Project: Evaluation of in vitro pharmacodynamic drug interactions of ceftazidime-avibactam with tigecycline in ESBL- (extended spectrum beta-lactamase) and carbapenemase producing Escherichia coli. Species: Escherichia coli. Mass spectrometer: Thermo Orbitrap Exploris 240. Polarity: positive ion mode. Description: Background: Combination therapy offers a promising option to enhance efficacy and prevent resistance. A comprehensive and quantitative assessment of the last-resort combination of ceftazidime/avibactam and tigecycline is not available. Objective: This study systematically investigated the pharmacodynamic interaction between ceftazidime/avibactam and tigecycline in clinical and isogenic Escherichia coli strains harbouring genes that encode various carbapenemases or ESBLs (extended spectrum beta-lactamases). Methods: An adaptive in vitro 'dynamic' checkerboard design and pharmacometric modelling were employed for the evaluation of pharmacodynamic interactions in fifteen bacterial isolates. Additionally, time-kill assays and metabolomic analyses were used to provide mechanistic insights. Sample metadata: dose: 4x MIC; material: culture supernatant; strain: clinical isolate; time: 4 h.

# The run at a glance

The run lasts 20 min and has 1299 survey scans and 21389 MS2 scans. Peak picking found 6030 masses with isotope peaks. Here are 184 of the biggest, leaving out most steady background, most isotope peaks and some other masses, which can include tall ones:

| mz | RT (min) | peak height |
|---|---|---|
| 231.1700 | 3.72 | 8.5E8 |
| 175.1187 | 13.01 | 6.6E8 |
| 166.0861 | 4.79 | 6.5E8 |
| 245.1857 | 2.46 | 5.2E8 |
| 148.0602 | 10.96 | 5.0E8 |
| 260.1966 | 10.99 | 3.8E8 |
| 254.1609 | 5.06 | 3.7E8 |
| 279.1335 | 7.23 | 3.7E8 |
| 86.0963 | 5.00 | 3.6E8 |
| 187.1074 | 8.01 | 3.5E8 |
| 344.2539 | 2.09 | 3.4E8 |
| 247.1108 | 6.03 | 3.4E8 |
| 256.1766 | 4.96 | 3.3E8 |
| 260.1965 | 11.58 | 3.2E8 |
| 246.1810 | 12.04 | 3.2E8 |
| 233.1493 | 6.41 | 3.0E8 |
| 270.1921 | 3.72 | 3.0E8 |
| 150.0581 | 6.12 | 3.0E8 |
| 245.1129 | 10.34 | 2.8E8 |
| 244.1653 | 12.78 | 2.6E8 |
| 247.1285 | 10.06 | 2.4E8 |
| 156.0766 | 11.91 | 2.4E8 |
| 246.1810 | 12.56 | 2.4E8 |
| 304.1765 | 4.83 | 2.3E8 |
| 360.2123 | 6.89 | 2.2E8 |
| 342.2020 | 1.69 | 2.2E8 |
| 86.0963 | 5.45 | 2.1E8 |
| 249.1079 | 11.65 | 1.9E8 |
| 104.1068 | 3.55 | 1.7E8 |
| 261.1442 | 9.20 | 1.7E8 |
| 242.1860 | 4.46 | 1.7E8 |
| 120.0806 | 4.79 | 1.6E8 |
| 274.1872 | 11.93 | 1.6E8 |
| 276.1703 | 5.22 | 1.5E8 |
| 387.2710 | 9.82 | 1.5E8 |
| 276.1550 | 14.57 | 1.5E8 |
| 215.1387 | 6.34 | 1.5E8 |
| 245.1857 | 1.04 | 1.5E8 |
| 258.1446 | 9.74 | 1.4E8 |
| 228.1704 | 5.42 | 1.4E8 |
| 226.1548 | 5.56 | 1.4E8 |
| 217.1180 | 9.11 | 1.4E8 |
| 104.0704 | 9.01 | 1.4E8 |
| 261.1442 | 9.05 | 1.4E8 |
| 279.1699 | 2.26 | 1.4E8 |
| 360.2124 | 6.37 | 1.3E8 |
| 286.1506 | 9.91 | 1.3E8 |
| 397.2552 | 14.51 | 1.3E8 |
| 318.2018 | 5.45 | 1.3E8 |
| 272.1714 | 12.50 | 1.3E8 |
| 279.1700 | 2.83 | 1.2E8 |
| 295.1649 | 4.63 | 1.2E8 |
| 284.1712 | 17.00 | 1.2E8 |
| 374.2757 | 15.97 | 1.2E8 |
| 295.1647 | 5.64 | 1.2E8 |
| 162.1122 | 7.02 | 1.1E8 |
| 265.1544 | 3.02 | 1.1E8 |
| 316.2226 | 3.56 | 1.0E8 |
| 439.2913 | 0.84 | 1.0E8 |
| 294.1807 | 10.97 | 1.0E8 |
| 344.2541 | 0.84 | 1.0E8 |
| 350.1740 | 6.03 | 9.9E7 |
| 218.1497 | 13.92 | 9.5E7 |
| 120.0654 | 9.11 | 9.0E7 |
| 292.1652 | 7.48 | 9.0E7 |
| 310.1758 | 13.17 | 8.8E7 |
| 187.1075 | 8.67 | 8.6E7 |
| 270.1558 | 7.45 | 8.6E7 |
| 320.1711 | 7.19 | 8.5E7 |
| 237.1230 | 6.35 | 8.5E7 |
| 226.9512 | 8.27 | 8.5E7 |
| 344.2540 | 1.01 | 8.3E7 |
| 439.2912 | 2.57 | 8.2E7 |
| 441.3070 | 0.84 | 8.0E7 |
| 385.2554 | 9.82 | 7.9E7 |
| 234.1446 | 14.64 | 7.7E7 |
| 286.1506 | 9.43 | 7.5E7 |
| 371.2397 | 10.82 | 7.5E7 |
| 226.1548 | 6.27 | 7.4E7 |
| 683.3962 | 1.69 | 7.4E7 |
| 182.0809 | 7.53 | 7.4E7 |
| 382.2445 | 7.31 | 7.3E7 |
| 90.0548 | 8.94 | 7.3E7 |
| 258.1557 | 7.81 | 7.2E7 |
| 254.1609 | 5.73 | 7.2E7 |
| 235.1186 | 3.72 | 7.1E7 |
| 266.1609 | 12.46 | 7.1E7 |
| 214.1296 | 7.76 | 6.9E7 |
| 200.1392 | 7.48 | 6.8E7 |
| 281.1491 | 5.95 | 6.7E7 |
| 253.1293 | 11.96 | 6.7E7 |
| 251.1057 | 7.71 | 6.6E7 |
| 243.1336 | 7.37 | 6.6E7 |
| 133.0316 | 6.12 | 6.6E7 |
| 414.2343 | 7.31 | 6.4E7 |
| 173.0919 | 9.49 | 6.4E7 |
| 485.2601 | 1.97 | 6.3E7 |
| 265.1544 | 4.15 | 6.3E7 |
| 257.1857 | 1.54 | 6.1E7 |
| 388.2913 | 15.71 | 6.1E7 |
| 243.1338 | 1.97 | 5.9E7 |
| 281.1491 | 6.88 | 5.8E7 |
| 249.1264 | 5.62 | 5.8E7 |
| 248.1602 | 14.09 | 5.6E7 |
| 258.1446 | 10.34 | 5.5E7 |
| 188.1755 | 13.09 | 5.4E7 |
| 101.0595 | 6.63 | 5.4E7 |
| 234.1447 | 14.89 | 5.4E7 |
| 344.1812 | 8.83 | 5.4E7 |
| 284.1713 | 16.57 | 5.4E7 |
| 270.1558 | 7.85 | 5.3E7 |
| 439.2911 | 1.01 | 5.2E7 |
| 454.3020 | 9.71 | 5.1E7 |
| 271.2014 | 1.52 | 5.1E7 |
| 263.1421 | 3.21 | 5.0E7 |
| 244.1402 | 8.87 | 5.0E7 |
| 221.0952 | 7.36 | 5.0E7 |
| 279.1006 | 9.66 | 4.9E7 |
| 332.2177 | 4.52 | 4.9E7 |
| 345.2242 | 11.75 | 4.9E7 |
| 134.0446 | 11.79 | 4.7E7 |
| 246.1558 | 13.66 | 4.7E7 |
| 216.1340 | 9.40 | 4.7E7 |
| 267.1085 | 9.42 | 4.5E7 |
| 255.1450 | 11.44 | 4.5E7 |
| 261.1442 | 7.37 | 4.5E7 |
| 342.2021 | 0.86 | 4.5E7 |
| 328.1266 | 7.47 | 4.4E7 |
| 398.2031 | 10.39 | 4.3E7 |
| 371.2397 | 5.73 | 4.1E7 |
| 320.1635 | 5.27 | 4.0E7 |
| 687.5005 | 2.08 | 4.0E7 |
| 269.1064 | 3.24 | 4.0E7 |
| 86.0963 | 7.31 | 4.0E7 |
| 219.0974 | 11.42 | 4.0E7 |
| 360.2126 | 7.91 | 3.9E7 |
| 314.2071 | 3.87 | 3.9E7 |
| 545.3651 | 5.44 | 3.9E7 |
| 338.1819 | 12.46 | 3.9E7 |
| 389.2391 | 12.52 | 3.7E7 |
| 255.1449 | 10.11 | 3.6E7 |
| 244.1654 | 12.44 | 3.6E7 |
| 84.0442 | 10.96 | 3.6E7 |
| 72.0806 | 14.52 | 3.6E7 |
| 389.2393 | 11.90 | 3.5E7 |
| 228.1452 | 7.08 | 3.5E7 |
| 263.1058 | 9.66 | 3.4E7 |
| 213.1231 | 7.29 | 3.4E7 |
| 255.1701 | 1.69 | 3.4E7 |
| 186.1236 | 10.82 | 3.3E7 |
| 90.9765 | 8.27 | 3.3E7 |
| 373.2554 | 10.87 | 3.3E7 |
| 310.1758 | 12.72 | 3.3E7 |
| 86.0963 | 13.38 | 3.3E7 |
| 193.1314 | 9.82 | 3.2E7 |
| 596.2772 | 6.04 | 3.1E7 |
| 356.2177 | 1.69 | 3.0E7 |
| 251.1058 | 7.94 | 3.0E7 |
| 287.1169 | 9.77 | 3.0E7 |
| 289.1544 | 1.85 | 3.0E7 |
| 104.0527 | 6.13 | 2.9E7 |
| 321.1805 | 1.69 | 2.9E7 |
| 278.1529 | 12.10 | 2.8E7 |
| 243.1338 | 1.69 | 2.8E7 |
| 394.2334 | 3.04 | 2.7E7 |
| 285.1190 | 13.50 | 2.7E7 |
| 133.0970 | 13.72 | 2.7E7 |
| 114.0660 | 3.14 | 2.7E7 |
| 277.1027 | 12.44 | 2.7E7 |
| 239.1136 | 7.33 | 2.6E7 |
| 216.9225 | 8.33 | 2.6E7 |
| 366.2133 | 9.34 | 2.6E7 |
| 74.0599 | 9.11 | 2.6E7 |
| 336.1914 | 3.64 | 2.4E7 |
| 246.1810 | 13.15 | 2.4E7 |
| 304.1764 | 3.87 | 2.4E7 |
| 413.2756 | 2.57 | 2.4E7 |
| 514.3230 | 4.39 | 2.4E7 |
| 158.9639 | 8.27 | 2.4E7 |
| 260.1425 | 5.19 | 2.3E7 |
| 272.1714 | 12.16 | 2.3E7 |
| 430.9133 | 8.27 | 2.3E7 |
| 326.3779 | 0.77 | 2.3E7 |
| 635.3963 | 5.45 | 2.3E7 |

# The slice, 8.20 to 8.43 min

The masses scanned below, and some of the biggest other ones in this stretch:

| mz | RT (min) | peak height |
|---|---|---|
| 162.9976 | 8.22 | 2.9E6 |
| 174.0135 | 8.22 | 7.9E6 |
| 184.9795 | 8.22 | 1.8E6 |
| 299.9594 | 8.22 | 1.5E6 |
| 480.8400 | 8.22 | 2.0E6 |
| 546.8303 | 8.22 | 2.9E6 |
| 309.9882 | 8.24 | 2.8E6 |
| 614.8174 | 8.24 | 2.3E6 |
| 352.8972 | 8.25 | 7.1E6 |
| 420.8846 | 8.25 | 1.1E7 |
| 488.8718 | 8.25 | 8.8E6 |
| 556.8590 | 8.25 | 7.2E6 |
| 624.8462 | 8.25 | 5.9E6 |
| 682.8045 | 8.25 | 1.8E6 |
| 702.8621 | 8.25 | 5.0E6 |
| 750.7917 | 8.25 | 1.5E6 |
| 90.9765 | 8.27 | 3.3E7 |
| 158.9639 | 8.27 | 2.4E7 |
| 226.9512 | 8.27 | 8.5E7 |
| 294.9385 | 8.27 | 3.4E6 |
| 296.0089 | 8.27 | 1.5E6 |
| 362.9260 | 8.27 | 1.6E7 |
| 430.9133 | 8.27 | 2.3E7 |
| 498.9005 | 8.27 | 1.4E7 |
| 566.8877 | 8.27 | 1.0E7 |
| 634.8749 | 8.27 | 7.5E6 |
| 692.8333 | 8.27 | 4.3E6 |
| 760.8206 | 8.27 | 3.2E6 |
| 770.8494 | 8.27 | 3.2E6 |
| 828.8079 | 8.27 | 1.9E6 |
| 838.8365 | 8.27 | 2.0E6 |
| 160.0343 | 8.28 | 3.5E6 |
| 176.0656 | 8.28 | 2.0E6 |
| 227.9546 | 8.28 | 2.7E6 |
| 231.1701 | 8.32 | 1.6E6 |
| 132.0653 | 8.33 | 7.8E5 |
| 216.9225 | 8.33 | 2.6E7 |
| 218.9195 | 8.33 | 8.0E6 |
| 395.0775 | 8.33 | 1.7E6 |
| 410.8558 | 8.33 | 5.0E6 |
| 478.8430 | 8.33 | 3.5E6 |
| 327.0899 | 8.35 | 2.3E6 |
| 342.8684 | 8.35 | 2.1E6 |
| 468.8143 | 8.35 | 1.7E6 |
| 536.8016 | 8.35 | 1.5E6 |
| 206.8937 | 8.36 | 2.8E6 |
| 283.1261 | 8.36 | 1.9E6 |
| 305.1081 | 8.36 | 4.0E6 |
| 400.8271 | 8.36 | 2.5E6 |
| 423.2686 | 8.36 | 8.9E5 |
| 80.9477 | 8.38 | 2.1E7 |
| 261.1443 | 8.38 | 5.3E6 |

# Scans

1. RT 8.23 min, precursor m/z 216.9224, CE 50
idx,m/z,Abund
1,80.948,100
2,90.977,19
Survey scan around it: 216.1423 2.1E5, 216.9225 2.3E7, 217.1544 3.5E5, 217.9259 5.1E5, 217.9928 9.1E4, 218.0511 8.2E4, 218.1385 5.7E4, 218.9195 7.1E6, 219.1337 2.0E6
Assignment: Likely salt cluster ion: C2H2O4ClNa4+.

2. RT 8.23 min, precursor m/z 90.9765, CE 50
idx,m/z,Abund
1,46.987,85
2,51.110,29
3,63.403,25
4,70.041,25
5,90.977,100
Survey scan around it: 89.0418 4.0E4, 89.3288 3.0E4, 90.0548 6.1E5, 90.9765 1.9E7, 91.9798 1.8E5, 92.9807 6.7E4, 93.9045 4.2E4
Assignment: Likely salt cluster ion. A better scan would help confirm this.

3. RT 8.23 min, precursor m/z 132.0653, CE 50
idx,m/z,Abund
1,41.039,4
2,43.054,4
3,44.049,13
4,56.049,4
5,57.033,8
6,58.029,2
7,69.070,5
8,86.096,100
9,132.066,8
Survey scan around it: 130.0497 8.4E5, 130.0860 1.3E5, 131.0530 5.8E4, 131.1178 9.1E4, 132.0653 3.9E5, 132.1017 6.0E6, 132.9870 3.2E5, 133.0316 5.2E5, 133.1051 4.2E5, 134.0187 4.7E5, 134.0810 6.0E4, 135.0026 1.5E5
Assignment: The ion is C5H10NO3+. Much of the strong signal is not assigned to this ion. The spectrum may be mixed.

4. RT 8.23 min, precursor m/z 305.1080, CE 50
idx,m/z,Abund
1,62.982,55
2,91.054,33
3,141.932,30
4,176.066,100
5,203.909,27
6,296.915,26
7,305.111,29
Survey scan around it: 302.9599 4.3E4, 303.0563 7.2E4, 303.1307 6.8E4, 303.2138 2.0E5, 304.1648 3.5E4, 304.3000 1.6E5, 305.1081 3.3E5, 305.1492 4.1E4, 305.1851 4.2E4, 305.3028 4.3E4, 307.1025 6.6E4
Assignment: Best ion formula, uncertain: C12H22N2O3PS+. A better scan would help confirm this.

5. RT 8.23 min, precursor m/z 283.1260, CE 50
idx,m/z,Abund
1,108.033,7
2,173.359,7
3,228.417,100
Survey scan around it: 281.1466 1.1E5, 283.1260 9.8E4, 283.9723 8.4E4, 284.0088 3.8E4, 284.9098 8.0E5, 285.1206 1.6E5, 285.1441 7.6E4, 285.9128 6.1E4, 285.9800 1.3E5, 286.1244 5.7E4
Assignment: The ion is C11H20N2NaO5+. A better scan would help confirm this. Much of the strong signal is not assigned to this ion.

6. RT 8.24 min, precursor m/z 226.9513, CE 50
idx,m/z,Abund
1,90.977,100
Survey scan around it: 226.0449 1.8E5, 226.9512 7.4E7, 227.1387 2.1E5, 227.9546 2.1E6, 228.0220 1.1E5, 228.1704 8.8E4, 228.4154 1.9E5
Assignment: Likely salt cluster ion.

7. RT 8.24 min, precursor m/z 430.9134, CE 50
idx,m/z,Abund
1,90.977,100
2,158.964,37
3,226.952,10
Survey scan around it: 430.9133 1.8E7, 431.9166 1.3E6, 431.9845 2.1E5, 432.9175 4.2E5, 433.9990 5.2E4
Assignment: Likely salt cluster ion.

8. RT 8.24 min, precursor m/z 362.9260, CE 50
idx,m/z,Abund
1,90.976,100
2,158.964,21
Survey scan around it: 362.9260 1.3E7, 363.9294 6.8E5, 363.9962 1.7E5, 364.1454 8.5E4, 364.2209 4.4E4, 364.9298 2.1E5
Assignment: Likely salt cluster ion. A better scan would help confirm this.

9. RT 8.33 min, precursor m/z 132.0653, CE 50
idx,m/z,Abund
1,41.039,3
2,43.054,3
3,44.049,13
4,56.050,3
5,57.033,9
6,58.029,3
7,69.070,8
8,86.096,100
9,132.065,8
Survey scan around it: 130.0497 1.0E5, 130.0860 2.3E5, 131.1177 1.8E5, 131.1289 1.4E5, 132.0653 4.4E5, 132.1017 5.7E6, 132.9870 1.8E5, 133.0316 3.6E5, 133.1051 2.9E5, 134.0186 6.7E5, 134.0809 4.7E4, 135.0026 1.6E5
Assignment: The ion is C5H10NO3+. Much of the strong signal is not assigned to this ion. The spectrum may be mixed.

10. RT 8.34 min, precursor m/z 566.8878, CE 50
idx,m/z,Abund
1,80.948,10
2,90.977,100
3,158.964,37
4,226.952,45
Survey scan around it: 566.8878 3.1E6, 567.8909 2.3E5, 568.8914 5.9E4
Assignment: Likely salt cluster ion.

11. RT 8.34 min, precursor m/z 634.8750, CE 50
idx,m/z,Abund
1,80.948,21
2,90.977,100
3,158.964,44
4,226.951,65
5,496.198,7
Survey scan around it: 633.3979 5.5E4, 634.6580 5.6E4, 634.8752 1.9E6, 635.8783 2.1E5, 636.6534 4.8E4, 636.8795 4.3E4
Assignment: Likely salt cluster ion.

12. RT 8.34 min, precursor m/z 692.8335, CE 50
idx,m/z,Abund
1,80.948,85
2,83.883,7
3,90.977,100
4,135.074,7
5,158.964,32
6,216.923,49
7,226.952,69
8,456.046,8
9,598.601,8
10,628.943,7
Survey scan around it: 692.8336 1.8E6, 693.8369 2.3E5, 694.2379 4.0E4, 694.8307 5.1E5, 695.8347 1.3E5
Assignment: Likely inorganic or metal-containing ion.

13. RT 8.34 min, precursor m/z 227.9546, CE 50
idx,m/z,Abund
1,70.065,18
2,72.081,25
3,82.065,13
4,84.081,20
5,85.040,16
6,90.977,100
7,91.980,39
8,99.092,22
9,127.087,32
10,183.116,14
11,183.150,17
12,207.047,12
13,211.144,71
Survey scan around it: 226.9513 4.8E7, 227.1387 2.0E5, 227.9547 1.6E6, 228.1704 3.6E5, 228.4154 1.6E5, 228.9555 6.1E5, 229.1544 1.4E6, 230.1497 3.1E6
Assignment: Likely inorganic or metal-containing ion. A better scan would help confirm this.

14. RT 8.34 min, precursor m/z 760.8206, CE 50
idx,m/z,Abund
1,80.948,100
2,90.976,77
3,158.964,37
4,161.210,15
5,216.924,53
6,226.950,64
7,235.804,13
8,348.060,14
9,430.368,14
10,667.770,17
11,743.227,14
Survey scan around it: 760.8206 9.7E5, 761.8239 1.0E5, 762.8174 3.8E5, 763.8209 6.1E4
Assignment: Likely salt cluster ion: C10H10O20ClNa12+.

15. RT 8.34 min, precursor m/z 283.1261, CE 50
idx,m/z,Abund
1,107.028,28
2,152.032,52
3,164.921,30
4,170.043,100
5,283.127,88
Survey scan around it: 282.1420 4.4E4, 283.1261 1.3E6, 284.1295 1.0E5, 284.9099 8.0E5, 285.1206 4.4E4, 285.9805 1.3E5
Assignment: C11H20N2NaO5+; most likely C11H20N2O5 as [M+Na]+. No structure assigned.
Peak assignments:
283.127 precursor
170.043 C5H9NNaO4+
152.032 C5H7NNaO3+
Chance of each structure for C11H20N2O5 [M+Na]+:
13% gamma-Glutamylleucine, CC(C)CC(NC(=O)CCC(N)C(=O)O)C(=O)O
4% gamma-Glu-Ile, CCC(C)C(NC(=O)CCC(N)C(=O)O)C(=O)O
83% other

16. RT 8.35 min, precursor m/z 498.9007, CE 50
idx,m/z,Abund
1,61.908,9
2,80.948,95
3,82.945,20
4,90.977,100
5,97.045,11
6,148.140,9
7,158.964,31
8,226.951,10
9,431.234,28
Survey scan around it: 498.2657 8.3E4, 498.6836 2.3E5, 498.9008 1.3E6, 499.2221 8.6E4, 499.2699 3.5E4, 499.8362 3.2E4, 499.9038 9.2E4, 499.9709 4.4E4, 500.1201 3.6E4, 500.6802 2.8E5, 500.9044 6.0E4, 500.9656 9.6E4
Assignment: Likely salt cluster ion.

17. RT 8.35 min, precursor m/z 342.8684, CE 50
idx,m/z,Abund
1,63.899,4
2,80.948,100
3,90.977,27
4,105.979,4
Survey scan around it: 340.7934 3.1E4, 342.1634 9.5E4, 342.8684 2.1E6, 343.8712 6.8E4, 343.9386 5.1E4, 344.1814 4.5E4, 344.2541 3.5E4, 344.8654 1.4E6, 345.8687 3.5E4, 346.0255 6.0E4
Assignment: Likely salt cluster ion: C3H3O6Cl2Na6+.

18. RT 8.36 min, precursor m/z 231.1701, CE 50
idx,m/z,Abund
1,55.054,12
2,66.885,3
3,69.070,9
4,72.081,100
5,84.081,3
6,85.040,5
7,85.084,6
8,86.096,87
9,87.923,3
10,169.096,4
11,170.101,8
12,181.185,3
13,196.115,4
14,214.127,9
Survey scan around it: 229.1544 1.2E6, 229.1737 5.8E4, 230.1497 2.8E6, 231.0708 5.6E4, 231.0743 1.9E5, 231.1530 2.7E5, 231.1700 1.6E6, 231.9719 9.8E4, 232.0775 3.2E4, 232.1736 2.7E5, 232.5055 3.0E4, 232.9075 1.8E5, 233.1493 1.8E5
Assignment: [M+H]+ of C11H22N2O3; a weak lead is ValylIsoleucine, CCC(C)C(NC(=O)C(N)C(C)C)C(=O)O or something close to it.
Peak assignments:
169.096 C8H13N2O2+
86.096 C5H12N+
85.040 C3H5N2O+
72.081 C4H10N+
69.070 C5H9+
55.054 C4H7+

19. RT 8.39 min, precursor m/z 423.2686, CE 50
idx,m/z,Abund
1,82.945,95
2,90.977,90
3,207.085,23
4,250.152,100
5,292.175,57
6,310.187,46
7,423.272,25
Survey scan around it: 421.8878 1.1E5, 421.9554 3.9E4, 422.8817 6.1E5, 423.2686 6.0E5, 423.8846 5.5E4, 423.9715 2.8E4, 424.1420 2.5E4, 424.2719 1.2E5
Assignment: C18H36N6NaO4+; most likely C18H36N6O4 as [M+Na]+. No structure assigned.
Peak assignments:
423.272 precursor
310.187 C14H24N5O3+
292.175 C12H23N5NaO2+
250.152 C11H21N3NaO2+
207.085 C7H12N4NaO2+

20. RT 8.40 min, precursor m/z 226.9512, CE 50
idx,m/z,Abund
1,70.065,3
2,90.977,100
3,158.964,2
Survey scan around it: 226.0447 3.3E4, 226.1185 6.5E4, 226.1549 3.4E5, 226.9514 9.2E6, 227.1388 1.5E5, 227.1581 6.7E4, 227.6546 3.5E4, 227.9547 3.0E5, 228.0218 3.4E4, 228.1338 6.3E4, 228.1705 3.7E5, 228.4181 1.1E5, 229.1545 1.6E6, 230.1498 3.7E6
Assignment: Likely salt cluster ion.

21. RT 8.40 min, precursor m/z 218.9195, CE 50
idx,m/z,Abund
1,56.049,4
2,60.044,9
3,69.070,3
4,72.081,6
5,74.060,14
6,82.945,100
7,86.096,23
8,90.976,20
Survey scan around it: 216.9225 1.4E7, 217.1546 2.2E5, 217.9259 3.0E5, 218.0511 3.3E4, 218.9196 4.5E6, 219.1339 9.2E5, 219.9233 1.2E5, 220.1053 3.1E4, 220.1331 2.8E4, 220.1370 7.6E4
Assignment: Formula: undetermined. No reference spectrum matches.

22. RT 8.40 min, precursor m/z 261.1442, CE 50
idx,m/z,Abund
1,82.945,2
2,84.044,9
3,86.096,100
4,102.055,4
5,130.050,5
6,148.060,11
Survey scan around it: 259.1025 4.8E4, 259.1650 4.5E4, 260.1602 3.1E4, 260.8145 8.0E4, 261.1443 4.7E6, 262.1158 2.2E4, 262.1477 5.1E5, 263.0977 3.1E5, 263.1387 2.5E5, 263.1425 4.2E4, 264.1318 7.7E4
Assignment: [M+H]+ of C11H20N2O5; probably Leu-Glu, CC(C)CC(N)C(=O)NC(CCC(=O)O)C(=O)O or a near isomer.
Peak assignments:
148.060 C5H10NO4+
130.050 C5H8NO3+
102.055 C4H8NO2+
86.096 C5H12N+
84.044 C4H6NO+

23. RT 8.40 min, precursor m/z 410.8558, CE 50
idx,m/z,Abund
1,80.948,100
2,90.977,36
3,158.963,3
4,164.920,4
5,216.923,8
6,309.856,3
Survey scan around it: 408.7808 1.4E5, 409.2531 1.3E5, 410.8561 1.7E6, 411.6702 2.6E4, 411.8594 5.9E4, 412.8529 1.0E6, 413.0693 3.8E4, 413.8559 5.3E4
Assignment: Likely inorganic or metal-containing ion.

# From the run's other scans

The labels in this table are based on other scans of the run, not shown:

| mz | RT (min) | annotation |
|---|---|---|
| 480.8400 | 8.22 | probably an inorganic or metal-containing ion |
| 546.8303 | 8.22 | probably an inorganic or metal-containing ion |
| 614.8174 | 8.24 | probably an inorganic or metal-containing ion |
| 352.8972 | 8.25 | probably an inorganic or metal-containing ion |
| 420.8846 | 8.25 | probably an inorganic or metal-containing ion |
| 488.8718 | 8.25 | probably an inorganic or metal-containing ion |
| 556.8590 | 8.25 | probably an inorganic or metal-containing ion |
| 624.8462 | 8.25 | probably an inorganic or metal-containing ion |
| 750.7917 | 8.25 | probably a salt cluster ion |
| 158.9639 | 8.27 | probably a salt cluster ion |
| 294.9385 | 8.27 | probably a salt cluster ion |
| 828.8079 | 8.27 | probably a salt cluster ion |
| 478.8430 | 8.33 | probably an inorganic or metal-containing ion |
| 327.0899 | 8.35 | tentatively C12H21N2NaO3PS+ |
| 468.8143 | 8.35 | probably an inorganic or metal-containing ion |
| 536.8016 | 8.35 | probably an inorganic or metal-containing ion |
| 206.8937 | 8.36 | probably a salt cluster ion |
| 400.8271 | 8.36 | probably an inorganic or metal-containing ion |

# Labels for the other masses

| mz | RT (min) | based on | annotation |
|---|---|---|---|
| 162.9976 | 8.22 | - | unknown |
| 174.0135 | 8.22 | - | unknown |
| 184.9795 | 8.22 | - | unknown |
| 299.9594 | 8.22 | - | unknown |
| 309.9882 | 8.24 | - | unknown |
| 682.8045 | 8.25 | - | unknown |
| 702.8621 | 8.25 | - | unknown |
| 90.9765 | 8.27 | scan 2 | probably a salt cluster ion |
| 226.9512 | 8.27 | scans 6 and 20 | probably a salt cluster ion |
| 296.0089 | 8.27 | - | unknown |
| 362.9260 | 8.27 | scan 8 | probably a salt cluster ion |
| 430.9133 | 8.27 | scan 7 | probably a salt cluster ion |
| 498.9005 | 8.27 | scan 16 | probably a salt cluster ion |
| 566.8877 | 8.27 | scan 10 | probably a salt cluster ion |
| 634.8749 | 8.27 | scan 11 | probably a salt cluster ion |
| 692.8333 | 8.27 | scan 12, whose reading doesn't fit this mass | unknown |
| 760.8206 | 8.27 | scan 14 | probably a salt cluster ion |
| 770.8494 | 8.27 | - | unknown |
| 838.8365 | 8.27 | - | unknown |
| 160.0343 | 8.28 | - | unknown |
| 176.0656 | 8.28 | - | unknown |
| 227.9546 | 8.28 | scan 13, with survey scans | probably an isotope peak of 226.9512 |
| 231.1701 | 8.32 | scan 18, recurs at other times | tentatively ValylIsoleucine or an isomer, C11H22N2O3 [M+H]+ (perhaps background, or a peak's tail) |
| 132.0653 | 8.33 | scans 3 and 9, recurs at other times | probably C5H10NO3+ (the spectrum may be mixed) (perhaps background, or a peak's tail) |
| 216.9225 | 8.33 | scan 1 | probably a salt cluster ion |
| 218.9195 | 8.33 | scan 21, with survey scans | probably an isotope peak of 216.9225 |
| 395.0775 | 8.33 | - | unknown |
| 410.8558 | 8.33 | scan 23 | probably an inorganic or metal-containing ion |
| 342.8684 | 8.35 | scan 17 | probably a salt cluster ion |
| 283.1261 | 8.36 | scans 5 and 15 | probably C11H20N2O5 [M+Na]+ |
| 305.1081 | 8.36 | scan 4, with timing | tentatively C12H22N2O3PS+, though it may just be [M+2Na-H]+ of the molecule that gives 283.1261 (C11H20N2O5) |
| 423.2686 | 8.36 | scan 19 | probably C18H36N6O4 [M+Na]+ |
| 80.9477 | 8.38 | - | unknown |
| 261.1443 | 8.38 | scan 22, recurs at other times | likely Leu-Glu or an isomer, C11H20N2O5 [M+H]+ (perhaps background, or a peak's tail) |